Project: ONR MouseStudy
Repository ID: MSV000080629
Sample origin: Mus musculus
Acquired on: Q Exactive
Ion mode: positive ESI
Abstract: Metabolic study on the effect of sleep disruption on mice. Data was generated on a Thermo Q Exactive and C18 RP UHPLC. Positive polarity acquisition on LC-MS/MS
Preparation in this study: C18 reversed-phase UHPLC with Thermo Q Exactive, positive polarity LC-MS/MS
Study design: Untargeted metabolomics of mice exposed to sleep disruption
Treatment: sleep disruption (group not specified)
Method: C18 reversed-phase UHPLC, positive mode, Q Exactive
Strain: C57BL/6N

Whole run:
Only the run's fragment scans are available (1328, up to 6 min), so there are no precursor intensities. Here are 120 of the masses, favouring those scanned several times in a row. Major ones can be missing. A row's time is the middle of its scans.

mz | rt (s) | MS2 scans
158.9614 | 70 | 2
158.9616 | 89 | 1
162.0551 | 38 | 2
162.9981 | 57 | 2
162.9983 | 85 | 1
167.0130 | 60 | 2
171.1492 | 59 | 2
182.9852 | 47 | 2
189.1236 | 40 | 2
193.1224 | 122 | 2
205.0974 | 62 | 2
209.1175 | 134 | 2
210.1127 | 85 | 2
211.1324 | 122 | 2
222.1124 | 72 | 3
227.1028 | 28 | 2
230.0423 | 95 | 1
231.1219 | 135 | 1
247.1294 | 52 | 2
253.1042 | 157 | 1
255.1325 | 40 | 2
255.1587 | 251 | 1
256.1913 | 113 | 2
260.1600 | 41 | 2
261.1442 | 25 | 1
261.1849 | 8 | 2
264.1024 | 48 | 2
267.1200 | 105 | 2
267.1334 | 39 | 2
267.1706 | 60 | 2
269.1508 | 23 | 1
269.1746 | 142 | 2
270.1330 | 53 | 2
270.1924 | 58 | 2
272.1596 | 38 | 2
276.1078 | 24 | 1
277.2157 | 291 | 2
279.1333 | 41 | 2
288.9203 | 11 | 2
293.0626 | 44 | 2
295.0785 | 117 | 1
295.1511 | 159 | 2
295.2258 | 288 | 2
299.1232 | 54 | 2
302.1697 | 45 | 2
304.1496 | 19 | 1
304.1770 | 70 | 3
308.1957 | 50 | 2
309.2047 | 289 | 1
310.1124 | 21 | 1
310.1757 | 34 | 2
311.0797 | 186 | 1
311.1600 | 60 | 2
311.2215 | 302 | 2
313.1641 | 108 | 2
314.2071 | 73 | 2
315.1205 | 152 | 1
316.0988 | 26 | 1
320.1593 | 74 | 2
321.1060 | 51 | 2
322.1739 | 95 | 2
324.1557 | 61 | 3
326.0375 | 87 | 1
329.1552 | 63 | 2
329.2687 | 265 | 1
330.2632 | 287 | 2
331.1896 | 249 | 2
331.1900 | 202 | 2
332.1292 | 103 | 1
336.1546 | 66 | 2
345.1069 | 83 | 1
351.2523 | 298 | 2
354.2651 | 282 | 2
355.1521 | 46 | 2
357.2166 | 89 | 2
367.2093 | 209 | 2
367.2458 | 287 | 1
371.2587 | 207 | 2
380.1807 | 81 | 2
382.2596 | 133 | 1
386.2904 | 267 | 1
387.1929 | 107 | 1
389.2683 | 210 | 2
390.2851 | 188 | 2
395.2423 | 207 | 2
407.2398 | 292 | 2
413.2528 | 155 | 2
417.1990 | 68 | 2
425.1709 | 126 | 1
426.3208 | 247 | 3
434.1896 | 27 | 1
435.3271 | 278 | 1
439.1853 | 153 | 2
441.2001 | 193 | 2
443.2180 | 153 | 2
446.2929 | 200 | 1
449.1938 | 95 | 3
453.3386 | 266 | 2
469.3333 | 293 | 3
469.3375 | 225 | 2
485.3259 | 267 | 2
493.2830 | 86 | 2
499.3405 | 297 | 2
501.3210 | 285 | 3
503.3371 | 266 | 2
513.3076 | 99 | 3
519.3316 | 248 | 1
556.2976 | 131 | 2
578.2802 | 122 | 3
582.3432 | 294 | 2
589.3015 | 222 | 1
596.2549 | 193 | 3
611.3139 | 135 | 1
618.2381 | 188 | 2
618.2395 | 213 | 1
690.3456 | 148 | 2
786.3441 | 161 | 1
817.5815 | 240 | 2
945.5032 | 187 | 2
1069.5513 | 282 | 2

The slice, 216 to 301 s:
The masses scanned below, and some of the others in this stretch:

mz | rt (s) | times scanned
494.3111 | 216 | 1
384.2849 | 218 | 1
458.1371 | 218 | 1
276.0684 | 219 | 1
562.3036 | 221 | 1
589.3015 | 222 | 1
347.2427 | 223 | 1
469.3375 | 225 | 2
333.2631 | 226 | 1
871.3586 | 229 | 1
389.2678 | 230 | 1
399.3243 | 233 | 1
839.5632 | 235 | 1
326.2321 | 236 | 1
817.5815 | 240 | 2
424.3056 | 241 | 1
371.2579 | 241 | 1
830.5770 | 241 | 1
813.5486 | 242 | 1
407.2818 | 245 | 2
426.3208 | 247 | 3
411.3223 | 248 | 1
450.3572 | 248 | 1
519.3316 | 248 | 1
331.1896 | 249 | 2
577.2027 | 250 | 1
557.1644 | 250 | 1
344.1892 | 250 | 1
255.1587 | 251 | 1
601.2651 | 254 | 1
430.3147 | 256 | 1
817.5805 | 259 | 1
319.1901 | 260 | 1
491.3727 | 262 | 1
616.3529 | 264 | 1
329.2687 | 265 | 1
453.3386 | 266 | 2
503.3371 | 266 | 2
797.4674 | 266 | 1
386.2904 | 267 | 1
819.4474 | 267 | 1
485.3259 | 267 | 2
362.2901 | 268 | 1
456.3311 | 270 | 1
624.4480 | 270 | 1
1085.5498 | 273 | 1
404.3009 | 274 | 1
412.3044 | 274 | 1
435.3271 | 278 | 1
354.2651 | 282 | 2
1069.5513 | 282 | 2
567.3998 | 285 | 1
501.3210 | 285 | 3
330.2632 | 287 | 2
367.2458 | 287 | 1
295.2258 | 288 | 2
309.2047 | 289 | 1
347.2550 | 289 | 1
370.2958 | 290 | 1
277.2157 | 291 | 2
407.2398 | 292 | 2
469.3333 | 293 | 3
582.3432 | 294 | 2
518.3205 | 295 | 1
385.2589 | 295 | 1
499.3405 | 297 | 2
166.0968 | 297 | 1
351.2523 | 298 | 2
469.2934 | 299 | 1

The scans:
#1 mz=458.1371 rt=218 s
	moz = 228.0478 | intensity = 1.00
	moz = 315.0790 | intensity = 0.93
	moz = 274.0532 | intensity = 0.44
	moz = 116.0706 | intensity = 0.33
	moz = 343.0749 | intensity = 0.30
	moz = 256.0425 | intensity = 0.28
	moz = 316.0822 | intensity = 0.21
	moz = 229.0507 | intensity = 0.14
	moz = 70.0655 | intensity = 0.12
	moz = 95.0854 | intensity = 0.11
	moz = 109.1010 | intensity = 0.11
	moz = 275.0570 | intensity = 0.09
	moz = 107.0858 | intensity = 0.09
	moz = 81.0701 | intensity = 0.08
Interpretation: By mass alone: 116.0706 C5H10NO2+, 109.1010 C8H13+, 107.0858 C8H11+, 95.0854 C7H11+, 81.0701 C6H9+, 70.0655 C4H8N+. Formula candidates: C22H24N3O6S+, score 0.21. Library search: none.

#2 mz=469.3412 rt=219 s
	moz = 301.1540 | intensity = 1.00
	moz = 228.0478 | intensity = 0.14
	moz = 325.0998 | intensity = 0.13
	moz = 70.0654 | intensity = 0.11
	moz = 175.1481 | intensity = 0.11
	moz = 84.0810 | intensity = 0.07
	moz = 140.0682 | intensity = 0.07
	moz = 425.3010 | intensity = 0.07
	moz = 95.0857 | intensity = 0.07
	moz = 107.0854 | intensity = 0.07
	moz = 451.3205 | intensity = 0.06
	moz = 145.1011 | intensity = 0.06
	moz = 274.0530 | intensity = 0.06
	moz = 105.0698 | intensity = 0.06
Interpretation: By mass alone: 145.1011 C11H13+, 107.0854 C8H11+, 105.0698 C8H9+, 95.0857 C7H11+, 84.0810 C5H10N+, 70.0654 C4H8N+. Formula: undetermined. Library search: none.

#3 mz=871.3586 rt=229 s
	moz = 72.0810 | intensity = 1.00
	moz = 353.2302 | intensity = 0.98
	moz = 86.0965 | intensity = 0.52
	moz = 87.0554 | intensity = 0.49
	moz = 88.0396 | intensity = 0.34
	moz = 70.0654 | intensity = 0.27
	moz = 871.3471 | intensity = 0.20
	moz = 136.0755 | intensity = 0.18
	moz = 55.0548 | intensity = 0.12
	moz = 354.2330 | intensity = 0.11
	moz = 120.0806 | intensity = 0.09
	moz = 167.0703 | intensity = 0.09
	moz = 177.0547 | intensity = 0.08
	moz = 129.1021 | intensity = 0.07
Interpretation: Ion formula probably C47H52N4NaO11+. This ion alone may not settle the call.
Peak assignments: 871.3471: C47H52N4NaO11+ (precursor); 177.0547: C10H9O3+; 167.0703: C9H11O3+; 136.0755: C8H10NO+; 129.1021: C6H13N2O+; 120.0806: C8H10N+; 88.0396: C3H6NO2+; 87.0554: C3H7N2O+; 86.0965: C5H12N+; 72.0810: C4H10N+; 70.0654: C4H8N+; 55.0548: C4H7+

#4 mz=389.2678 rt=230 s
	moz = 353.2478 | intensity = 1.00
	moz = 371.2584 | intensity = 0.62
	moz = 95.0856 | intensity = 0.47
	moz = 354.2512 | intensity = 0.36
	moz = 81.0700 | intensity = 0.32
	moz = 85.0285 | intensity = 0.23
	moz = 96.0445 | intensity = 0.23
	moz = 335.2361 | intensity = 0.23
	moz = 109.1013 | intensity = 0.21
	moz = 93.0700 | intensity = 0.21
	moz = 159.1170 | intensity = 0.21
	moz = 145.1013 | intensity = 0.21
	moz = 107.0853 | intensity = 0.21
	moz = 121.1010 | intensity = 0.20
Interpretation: Level 3: related to the [M+H-H2O]+ ion of cholic acid, CC(CCC(=O)O)C1CCC2C3C(O)CC4CC(O)CCC4(C)C3CC(O)C12C, with -H2 (-2.0157 Da). 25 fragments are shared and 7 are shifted. Ion formula C24H37O4+. The formula is firmer than the structure.
Peak assignments: 371.2584: C24H35O3+ (loss of H2O); 353.2478: C24H33O2+ (loss of 2 H2O); 335.2361: C24H31O+ (loss of 3 H2O); 159.1170: C12H15+; 145.1013: C11H13+; 121.1010: C9H13+; 109.1013: C8H13+; 107.0853: C8H11+; 95.0856: C7H11+; 93.0700: C7H9+; 81.0700: C6H9+

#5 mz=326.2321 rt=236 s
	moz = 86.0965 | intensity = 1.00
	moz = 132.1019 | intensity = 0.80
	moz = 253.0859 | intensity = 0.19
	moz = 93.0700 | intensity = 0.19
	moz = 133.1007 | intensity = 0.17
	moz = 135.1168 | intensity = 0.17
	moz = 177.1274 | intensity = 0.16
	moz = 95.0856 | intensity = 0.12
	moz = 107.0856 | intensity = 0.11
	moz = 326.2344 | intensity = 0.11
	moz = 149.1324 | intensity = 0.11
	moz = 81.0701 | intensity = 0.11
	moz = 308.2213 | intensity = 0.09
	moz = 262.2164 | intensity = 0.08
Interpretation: Level 3: related to the [M+H]+ ion of JA-L-Ile, CCC=CCC1C(=O)CCC1CC(=O)NC(C(=O)O)C(C)CC, with +H2 (+2.0157 Da). (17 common, 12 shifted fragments) So [M+H]+ of C18H31NO4. Treat the relationship as a lead only.
Peak assignments: 326.2344: C18H32NO4+ (precursor); 308.2213: C18H30NO3+ (loss of H2O); 262.2164: C17H28NO+ (loss of CH2O2 + H2O); 177.1274: C12H17O+ (loss of C6H15NO3); 149.1324: C11H17+ (loss of C7H15NO4); 135.1168: C10H15+ (loss of C8H17NO4); 133.1007: C10H13+ (loss of C8H19NO4); 132.1019: C6H14NO2+ (loss of C12H18O2); 107.0856: C8H11+; 95.0856: C7H11+; 93.0700: C7H9+; 86.0965: C5H12N+; 81.0701: C6H9+

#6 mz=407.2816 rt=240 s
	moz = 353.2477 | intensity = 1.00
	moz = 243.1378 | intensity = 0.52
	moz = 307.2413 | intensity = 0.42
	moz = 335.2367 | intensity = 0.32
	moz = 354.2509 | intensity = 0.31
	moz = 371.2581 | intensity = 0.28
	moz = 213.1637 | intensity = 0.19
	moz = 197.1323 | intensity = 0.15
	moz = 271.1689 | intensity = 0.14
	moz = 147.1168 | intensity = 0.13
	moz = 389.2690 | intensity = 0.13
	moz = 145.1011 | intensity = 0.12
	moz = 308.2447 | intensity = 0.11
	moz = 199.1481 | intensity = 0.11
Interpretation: [M+H]+ of 3-alpha-7-beta-12-keto (C24H38O5); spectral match. CC(CCC(=O)O)C1CCC2C3C(O)CC4CC(O)CCC4(C)C3CC(=O)C12C. Belongs to Steroids and steroid derivatives.
Peak assignments: 389.2690: C24H37O4+ (loss of H2O); 371.2581: C24H35O3+ (loss of 2 H2O); 353.2477: C24H33O2+ (loss of 3 H2O); 335.2367: C24H31O+; 307.2413: C23H31+; 213.1637: C16H21+ (loss of C8H18O5); 199.1481: C15H19+; 197.1323: C15H17+; 147.1168: C11H15+; 145.1011: C11H13+

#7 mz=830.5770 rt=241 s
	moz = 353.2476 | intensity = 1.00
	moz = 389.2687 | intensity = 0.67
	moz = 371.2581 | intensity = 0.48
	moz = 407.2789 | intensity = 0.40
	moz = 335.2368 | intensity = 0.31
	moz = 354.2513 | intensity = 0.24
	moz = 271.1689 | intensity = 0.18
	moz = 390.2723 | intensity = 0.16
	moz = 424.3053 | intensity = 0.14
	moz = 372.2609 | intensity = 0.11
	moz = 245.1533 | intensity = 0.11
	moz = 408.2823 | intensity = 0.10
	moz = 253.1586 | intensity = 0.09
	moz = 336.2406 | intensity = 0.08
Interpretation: Comes out with scan 6, and the two masses fit one molecule, C24H38O5, as [M+H]+ there and [2M+NH4]+ here. From this scan alone: Likely 3-Dehydrocholic acid, CC(CCC(=O)O)C1CCC2C3C(O)CC4CC(=O)CCC4(C)C3CC(O)C12C or a close isomer (C24H38O5, [2M+NH4]+). Likely class: Steroids and steroid derivatives. This ion alone may not settle the call.
Peak assignments: 424.3053: C24H42NO5+; 407.2789: C24H39O5+; 389.2687: C24H37O4+; 371.2581: C24H35O3+; 353.2476: C24H33O2+; 335.2368: C24H31O+; 271.1689: C18H23O2+; 253.1586: C18H21O+; 245.1533: C16H21O2+

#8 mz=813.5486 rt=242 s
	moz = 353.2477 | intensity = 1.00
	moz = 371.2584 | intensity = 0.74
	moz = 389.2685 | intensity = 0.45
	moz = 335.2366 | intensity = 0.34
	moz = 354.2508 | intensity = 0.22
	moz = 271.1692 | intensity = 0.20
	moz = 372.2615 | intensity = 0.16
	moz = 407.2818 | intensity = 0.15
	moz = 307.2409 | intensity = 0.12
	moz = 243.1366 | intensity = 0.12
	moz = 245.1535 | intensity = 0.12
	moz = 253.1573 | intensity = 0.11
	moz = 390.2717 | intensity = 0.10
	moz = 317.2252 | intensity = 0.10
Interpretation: Ion formula C48H77O10+; adduct and structure open. Likely class: Steroids and steroid derivatives.
Peak assignments: 407.2818: C24H39O5+; 389.2685: C24H37O4+; 371.2584: C24H35O3+; 353.2477: C24H33O2+; 335.2366: C24H31O+; 317.2252: C24H29+; 307.2409: C23H31+; 271.1692: C18H23O2+; 253.1573: C18H21O+; 245.1535: C16H21O2+; 243.1366: C16H19O2+

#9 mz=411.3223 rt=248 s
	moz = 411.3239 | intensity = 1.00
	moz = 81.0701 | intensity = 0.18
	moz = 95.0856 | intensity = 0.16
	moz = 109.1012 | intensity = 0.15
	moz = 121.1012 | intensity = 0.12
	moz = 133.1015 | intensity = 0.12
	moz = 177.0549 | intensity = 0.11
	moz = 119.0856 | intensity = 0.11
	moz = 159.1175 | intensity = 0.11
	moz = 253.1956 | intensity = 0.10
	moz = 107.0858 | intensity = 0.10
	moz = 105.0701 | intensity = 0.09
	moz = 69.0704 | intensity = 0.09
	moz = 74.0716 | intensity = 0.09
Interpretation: Formula candidates: C23H43N2O4+, score 0.58. Top candidate: [M+H]+ of C23H42N2O4. If C23H43N2O4+: fragments: 177.0549 C10H9O3+, 159.1175 C12H15+, 133.1015 C10H13+, 121.1012 C9H13+, 119.0856 C9H11+, 109.1012 C8H13+, 107.0858 C8H11+, 105.0701 C8H9+, 95.0856 C7H11+, 81.0701 C6H9+, 69.0704 C5H9+. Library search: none.

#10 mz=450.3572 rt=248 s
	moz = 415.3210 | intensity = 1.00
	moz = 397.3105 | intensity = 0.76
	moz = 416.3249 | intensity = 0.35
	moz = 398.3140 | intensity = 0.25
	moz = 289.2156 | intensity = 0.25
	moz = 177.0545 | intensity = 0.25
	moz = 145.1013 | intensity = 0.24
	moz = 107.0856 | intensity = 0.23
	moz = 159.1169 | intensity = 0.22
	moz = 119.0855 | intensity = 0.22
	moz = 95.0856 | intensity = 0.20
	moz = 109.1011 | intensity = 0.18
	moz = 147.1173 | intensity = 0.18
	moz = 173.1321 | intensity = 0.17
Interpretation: C27H48NO4+; most likely C27H44O4 as [M+NH4]+. No structure assigned. Likely class: Steroids and steroid derivatives.
Peak assignments: 415.3210: C27H43O3+ (loss of H2O + NH3); 397.3105: C27H41O2+ (loss of 2 H2O + NH3); 289.2156: C19H29O2+ (loss of C8H19NO2); 177.0545: C10H9O3+; 173.1321: C13H17+; 159.1169: C12H15+; 147.1173: C11H15+; 145.1013: C11H13+; 119.0855: C9H11+; 109.1011: C8H13+; 107.0856: C8H11+; 95.0856: C7H11+

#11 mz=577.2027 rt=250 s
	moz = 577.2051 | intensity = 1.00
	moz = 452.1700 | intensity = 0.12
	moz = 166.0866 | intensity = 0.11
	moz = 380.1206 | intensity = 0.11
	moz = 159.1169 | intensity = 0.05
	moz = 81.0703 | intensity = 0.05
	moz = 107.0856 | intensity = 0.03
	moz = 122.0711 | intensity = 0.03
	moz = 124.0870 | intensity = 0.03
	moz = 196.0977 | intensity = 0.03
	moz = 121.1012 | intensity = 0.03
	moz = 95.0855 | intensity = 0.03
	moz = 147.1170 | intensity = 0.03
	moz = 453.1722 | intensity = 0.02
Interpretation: By mass alone: 159.1169 C12H15+, 147.1170 C11H15+, 121.1012 C9H13+, 107.0856 C8H11+, 95.0855 C7H11+, 81.0703 C6H9+. Formula: undetermined. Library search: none.

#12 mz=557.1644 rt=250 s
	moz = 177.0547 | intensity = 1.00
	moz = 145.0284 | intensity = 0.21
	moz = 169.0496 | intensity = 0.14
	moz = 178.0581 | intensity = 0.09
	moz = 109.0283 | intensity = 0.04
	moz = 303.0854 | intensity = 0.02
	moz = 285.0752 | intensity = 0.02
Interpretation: Ion formula C28H29O12+; adduct and structure open. Likely class: Cinnamic acids and derivatives.
Peak assignments: 177.0547: C10H9O3+; 169.0496: C8H9O4+; 145.0284: C9H5O2+

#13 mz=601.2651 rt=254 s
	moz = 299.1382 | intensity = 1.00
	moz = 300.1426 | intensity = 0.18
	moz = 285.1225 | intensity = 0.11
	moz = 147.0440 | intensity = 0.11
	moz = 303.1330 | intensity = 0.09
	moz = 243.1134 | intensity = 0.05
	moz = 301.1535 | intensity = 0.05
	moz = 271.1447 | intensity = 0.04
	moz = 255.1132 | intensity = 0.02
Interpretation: Ion formula C33H37N4O7+; adduct and structure open. Likely class: Tetrapyrroles and derivatives.
Peak assignments: 303.1330: C16H19N2O4+; 301.1535: C17H21N2O3+; 299.1382: C17H19N2O3+; 285.1225: C16H17N2O3+; 271.1447: C16H19N2O2+; 243.1134: C14H15N2O2+; 147.0440: C9H7O2+

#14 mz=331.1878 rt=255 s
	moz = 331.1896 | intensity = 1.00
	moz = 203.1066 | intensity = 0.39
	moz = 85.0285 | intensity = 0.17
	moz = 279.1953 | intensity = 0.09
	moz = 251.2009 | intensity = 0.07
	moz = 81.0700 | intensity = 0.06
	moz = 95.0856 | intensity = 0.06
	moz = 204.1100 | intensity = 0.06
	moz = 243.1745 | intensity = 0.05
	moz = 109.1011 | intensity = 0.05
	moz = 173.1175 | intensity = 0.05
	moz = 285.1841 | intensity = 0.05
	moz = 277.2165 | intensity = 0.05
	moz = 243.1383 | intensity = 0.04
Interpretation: Ion formula probably C20H27O4+. This scan alone may not settle the call.
Peak assignments: 331.1896: C20H27O4+ (precursor); 285.1841: C19H25O2+ (loss of CH2O2); 243.1745: C17H23O+ (loss of C3H4O3); 243.1383: C16H19O2+ (loss of C4H8O2); 203.1066: C13H15O2+ (loss of C7H12O2); 173.1175: C9H17O3+ (loss of C11H10O); 109.1011: C8H13+; 95.0856: C7H11+; 85.0285: C4H5O2+; 81.0700: C6H9+

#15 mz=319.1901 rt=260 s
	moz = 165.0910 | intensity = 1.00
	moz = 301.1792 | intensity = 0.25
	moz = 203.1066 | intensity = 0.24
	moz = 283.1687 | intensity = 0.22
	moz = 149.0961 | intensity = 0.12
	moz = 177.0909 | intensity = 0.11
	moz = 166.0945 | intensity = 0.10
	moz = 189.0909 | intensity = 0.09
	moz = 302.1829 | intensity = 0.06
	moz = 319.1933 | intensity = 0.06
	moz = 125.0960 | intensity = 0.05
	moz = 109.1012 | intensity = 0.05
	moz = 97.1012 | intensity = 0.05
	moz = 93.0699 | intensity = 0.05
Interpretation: Ion formula C19H27O4+; adduct and structure open.
Peak assignments: 319.1933: C19H27O4+ (precursor); 301.1792: C19H25O3+ (loss of H2O); 283.1687: C19H23O2+ (loss of 2 H2O); 203.1066: C13H15O2+ (loss of C6H12O2); 189.0909: C12H13O2+ (loss of C7H14O2); 177.0909: C11H13O2+ (loss of C8H14O2); 165.0910: C10H13O2+ (loss of C9H14O2); 149.0961: C10H13O+ (loss of C9H14O3); 125.0960: C8H13O+ (loss of C11H14O3); 109.1012: C8H13+; 97.1012: C7H13+; 93.0699: C7H9+

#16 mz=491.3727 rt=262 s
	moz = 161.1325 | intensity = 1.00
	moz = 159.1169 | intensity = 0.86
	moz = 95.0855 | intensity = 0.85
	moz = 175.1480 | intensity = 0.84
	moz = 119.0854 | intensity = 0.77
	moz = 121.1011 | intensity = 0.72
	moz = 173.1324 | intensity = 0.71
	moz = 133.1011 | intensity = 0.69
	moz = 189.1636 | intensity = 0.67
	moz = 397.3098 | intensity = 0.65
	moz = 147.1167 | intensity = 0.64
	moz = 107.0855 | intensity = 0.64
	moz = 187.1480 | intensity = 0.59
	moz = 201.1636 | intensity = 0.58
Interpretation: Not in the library, but it fragments like Protopanaxatriol (CC(C)=CCCC(C)(O)C1CCC2(C)C1C(O)CC1C3(C)CCC(O)C(C)(C)C3C(O)CC12C) offset by +13.9793 = +O -H2. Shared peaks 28, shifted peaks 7. Ion C30H51O5+, neutral C30H50O5. The scaffold is a hypothesis.
Peak assignments: 189.1636: C14H21+; 187.1480: C14H19+; 175.1480: C13H19+; 173.1324: C13H17+; 161.1325: C12H17+; 159.1169: C12H15+; 147.1167: C11H15+; 133.1011: C10H13+; 121.1011: C9H13+; 119.0854: C9H11+; 107.0855: C8H11+; 95.0855: C7H11+

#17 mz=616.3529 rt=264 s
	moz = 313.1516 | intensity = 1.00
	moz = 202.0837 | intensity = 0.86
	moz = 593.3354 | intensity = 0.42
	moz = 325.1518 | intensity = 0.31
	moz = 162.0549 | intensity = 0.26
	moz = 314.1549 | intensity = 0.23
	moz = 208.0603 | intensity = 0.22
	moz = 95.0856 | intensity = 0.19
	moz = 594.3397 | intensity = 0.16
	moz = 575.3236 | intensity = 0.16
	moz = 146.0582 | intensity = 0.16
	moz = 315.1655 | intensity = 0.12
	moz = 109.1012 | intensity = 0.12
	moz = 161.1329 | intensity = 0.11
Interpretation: By mass alone: 161.1329 C12H17+, 109.1012 C8H13+, 95.0856 C7H11+. Formula: undetermined. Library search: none.

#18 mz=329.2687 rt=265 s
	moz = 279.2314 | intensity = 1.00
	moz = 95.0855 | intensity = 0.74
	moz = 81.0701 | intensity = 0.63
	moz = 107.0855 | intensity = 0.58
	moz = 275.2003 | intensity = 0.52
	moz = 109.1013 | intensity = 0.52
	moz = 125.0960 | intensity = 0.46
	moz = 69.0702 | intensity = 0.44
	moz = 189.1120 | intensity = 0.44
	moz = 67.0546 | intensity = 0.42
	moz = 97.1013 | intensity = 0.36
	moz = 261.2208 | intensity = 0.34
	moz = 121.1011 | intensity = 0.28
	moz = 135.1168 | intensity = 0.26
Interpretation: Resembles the [M+H]+ spectrum of FA 18:1;O2 (m/z 315.2530); the precursor differs by +CH2. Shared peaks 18, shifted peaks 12. So [M+H]+ of C19H36O4. The formula is firmer than the structure.
Peak assignments: 279.2314: C18H31O2+; 261.2208: C18H29O+; 135.1168: C10H15+; 125.0960: C8H13O+; 121.1011: C9H13+; 109.1013: C8H13+; 107.0855: C8H11+; 97.1013: C7H13+; 95.0855: C7H11+; 81.0701: C6H9+; 69.0702: C5H9+; 67.0546: C5H7+

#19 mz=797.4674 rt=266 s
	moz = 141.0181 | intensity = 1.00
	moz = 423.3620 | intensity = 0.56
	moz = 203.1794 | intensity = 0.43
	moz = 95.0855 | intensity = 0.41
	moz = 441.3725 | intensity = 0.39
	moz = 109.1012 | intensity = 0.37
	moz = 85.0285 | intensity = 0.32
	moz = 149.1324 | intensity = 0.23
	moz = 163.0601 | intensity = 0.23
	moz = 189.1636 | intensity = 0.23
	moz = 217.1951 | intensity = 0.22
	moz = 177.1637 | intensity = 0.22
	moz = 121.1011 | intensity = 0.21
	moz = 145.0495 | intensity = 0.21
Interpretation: [M+H]+ of C42H68O14; a weak lead is Soyasaponin III, CC1(C)CC(O)C2(C)CCC3(C)C(=CCC4C5(C)CCC(OC6OC(C(=O)O)C(O)C(O)C6OC6OC(CO)C(O)C(O)C6O)C(C)(CO)C5CCC43C)C2C1 or something close to it.
Peak assignments: 441.3725: C30H49O2+; 423.3620: C30H47O+; 217.1951: C16H25+; 203.1794: C15H23+; 189.1636: C14H21+; 177.1637: C13H21+; 163.0601: C6H11O5+; 149.1324: C11H17+; 145.0495: C6H9O4+; 141.0181: C6H5O4+; 121.1011: C9H13+; 109.1012: C8H13+; 95.0855: C7H11+; 85.0285: C4H5O2+
Candidates for C42H68O14 [M+H]+, with the chance of each: Soyasaponin III, CC1(C)CC(O)C2(C)CCC3(C)C(=CCC4C5(C)CCC(OC6OC(C(=O)O)C(O)C(O)C6OC6OC(CO)C(O)C(O)C6O)C(C)(CO)C5CCC43C)C2C1: 0.29; not listed: 0.71

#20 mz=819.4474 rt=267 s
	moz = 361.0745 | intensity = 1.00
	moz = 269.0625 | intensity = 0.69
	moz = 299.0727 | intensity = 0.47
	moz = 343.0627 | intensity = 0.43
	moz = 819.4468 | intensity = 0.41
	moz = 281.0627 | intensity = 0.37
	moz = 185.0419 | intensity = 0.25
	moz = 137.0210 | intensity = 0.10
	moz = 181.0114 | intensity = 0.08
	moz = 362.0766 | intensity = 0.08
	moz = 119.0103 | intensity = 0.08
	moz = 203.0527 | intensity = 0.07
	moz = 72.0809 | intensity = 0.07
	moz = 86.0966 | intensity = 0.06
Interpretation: Comes out with scan 19, and the two masses fit one molecule, C42H68O14, as [M+H]+ there and [M+Na]+ here. So this ion is probably C42H68NaO14+.
Peak assignments: 819.4468: C42H68NaO14+ (precursor); 299.0727: C11H16NaO8+; 281.0627: C11H14NaO7+; 269.0625: C10H14NaO7+; 203.0527: C6H12NaO6+; 185.0419: C6H10NaO5+; 181.0114: C6H6NaO5+; 137.0210: C5H6NaO3+; 119.0103: C5H4NaO2+
Candidates for C42H68O14 [M+Na]+, with the chance of each: Soyasaponin III, CC1(C)CC(O)C2(C)CCC3(C)C(=CCC4C5(C)CCC(OC6OC(C(=O)O)C(O)C(O)C6OC6OC(CO)C(O)C(O)C6O)C(C)(CO)C5CCC43C)C2C1: 0.47; CC1(C)CCC2(CO)C(O)CC3(C)C(=CCC4C5(C)CCC(OC6OC(C(=O)O)C(O)C(O)C6OC6OC(CO)C(O)C(O)C6O)C(C)(C)C5CCC43C)C2C1: 0.05; CC1(C)CCC2(C(=O)O)CCC3(C)C(CCC4C5(C)CCCC(C)(OC6OC(C(=O)O)C(O)C(O)C6OC6OC(CO)C(O)C(O)C6O)C5CCC43C)C2(C)C1: 0.04; not listed: 0.44

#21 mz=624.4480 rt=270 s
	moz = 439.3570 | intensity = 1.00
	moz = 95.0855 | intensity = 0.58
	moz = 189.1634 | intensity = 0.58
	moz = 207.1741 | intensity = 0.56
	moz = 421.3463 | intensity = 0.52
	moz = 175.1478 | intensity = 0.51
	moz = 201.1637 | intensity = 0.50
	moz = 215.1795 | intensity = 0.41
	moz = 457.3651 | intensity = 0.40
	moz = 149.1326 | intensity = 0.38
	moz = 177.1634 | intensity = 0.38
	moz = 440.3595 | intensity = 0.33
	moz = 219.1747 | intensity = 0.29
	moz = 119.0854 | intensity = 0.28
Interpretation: Ion formula C35H62NO8+; adduct and structure open. Likely class: Prenol lipids.
Peak assignments: 457.3651: C30H49O3+ (loss of C5H13NO5); 219.1747: C15H23O+; 215.1795: C16H23+; 207.1741: C14H23O+; 201.1637: C15H21+; 189.1634: C14H21+; 177.1634: C13H21+; 175.1478: C13H19+; 149.1326: C11H17+; 119.0854: C9H11+; 95.0855: C7H11+

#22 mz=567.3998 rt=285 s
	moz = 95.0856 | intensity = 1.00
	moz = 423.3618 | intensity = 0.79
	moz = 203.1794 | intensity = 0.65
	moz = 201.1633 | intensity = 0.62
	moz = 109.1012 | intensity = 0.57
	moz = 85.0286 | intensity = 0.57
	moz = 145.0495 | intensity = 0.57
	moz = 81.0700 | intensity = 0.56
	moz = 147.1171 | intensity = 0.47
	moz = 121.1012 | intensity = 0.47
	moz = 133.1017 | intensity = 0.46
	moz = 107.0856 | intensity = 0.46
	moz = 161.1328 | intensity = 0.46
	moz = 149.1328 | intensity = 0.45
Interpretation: By mass alone: 161.1328 C12H17+, 149.1328 C11H17+, 147.1171 C11H15+, 133.1017 C10H13+, 121.1012 C9H13+, 109.1012 C8H13+, 107.0856 C8H11+, 95.0856 C7H11+, 85.0286 C4H5O2+, 81.0700 C6H9+. Formula candidates: C31H55N2O7+, score 0.18. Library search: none.

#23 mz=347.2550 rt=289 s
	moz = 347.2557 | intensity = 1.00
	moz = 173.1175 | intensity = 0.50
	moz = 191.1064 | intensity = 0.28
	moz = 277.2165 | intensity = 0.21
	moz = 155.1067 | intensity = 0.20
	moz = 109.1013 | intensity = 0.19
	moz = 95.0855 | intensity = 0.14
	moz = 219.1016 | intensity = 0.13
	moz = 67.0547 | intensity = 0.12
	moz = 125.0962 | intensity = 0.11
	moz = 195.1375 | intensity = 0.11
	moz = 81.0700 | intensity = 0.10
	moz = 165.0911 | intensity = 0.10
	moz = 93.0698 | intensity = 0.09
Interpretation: By mass alone: 109.1013 C8H13+, 95.0855 C7H11+, 93.0698 C7H9+, 81.0700 C6H9+, 67.0547 C5H7+. Formula candidates: C20H36NaO3+, score 0.09. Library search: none.

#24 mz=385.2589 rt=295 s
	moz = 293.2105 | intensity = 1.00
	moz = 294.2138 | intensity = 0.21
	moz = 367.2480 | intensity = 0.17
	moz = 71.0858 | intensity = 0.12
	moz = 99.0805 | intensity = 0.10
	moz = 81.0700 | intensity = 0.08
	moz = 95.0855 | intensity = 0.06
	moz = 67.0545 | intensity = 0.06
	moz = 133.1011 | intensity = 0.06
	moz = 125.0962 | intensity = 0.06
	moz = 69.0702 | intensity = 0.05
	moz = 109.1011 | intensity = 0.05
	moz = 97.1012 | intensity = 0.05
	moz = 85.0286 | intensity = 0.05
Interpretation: Tentatively the lipid MG 18:3;O2 (C21H36O6, [M+H]+).
Peak assignments: 367.2480: C21H35O5+ (loss of H2O); 293.2105: C18H29O3+ (loss of C3H8O3); 133.1011: C10H13+; 125.0962: C8H13O+; 109.1011: C8H13+; 99.0805: C6H11O+; 97.1012: C7H13+; 95.0855: C7H11+; 85.0286: C4H5O2+; 81.0700: C6H9+; 71.0858: C5H11+; 69.0702: C5H9+; 67.0545: C5H7+

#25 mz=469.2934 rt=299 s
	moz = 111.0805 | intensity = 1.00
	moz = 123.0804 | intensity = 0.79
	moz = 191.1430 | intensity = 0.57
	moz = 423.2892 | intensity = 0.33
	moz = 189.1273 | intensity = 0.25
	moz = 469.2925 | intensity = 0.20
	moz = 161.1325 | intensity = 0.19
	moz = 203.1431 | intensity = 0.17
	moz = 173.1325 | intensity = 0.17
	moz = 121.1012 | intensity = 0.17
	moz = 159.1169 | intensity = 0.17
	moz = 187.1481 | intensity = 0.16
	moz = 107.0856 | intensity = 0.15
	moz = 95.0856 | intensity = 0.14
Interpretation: C29H41O5+; most likely C29H40O5 as [M+H]+. No structure assigned.
Peak assignments: 469.2925: C29H41O5+ (precursor); 423.2892: C28H39O3+ (loss of CH2O2); 203.1431: C14H19O+; 191.1430: C13H19O+; 189.1273: C13H17O+; 187.1481: C14H19+; 173.1325: C13H17+; 161.1325: C12H17+; 159.1169: C12H15+; 123.0804: C8H11O+; 121.1012: C9H13+; 111.0805: C7H11O+; 107.0856: C8H11+; 95.0856: C7H11+

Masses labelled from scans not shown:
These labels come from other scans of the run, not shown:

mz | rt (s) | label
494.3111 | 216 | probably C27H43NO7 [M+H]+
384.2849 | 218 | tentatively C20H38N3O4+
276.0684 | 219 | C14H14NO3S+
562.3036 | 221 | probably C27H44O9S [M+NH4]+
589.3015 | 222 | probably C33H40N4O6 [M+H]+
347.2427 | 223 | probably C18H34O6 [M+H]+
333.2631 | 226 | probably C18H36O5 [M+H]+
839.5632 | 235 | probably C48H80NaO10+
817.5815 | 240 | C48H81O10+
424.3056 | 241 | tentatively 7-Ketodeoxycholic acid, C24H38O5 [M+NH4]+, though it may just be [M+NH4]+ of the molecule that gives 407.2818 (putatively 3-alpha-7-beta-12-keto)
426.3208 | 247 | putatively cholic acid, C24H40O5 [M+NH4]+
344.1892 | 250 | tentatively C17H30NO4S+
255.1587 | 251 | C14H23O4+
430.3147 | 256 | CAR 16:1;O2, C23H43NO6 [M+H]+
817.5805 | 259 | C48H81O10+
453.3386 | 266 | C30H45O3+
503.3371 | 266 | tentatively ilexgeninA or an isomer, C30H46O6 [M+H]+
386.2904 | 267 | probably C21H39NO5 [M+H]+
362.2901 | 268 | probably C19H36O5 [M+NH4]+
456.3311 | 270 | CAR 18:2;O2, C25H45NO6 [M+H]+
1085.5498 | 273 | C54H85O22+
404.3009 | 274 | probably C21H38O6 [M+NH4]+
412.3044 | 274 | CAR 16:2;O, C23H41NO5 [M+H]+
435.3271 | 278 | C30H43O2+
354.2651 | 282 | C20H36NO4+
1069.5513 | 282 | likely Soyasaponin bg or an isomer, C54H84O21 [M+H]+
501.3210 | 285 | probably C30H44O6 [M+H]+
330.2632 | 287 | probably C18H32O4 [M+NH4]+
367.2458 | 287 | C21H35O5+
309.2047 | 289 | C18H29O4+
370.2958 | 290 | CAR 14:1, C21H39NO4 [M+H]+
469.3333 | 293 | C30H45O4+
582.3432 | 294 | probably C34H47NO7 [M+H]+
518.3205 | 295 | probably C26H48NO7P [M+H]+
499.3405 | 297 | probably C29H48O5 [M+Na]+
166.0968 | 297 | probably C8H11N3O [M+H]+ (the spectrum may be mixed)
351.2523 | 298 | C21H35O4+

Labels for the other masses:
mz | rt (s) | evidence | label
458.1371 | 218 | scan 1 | unknown
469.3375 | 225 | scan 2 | unknown
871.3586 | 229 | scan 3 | tentatively C47H52N4NaO11+
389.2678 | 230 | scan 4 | C24H37O4+
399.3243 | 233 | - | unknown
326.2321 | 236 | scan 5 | probably C18H31NO4 [M+H]+
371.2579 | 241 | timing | probably [M+H-2H2O]+ of the molecule that gives 407.2818 (putatively 3-alpha-7-beta-12-keto)
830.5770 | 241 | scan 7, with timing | likely 3-Dehydrocholic acid or an isomer, C24H38O5 [2M+NH4]+, though it may just be [2M+NH4]+ of the molecule that gives 407.2818 (putatively 3-alpha-7-beta-12-keto)
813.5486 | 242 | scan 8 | C48H77O10+
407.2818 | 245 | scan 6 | putatively 3-alpha-7-beta-12-keto, C24H38O5 [M+H]+
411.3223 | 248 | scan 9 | unknown
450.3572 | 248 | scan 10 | probably C27H44O4 [M+NH4]+
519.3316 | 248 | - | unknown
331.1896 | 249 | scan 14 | tentatively C20H27O4+
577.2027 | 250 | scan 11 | unknown
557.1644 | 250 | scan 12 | C28H29O12+
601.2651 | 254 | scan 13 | C33H37N4O7+
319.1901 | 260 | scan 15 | C19H27O4+
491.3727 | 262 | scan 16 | C30H51O5+
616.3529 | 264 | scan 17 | unknown
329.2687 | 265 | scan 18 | probably C19H36O4 [M+H]+
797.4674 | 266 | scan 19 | tentatively Soyasaponin III or an isomer, C42H68O14 [M+H]+
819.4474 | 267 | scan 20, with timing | probably [M+Na]+ of the molecule that gives 797.4674 (tentatively Soyasaponin III or an isomer)
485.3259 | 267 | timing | probably [M+H-H2O]+ of the molecule that gives 503.3371 (tentatively ilexgeninA or an isomer)
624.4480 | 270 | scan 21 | C35H62NO8+
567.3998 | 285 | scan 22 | unknown
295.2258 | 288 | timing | probably [M+H-H2O]+ of the molecule that gives 330.2632 (C18H32O4)
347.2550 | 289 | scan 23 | unknown
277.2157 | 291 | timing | probably [M+H-2H2O]+ of the molecule that gives 330.2632 (C18H32O4)
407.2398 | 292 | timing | probably [M+Na]+ of the molecule that gives 385.2589 (tentatively MG 18:3;O2)
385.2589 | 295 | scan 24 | tentatively MG 18:3;O2, C21H36O6 [M+H]+
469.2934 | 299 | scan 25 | probably C29H40O5 [M+H]+

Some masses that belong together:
- At 245 s, 2 masses probably come from one molecule, putatively 3-alpha-7-beta-12-keto (C24H38O5): 407.2818 [M+H]+ and 371.2579 [M+H-2H2O]+.
- At 266 s, 2 masses probably come from one molecule, tentatively ilexgeninA or an isomer (C30H46O6): 503.3371 [M+H]+ and 485.3259 [M+H-H2O]+.
- At 266 s, 2 masses probably come from one molecule, tentatively Soyasaponin III or an isomer (C42H68O14): 797.4674 [M+H]+ and 819.4474 [M+Na]+.
- At 287 s, 3 masses probably come from one molecule, C18H32O4: 330.2632 [M+NH4]+, 295.2258 [M+H-H2O]+ and 277.2157 [M+H-2H2O]+.
- At 295 s, 2 masses probably come from one molecule, tentatively MG 18:3;O2 (C21H36O6): 385.2589 [M+H]+ and 407.2398 [M+Na]+.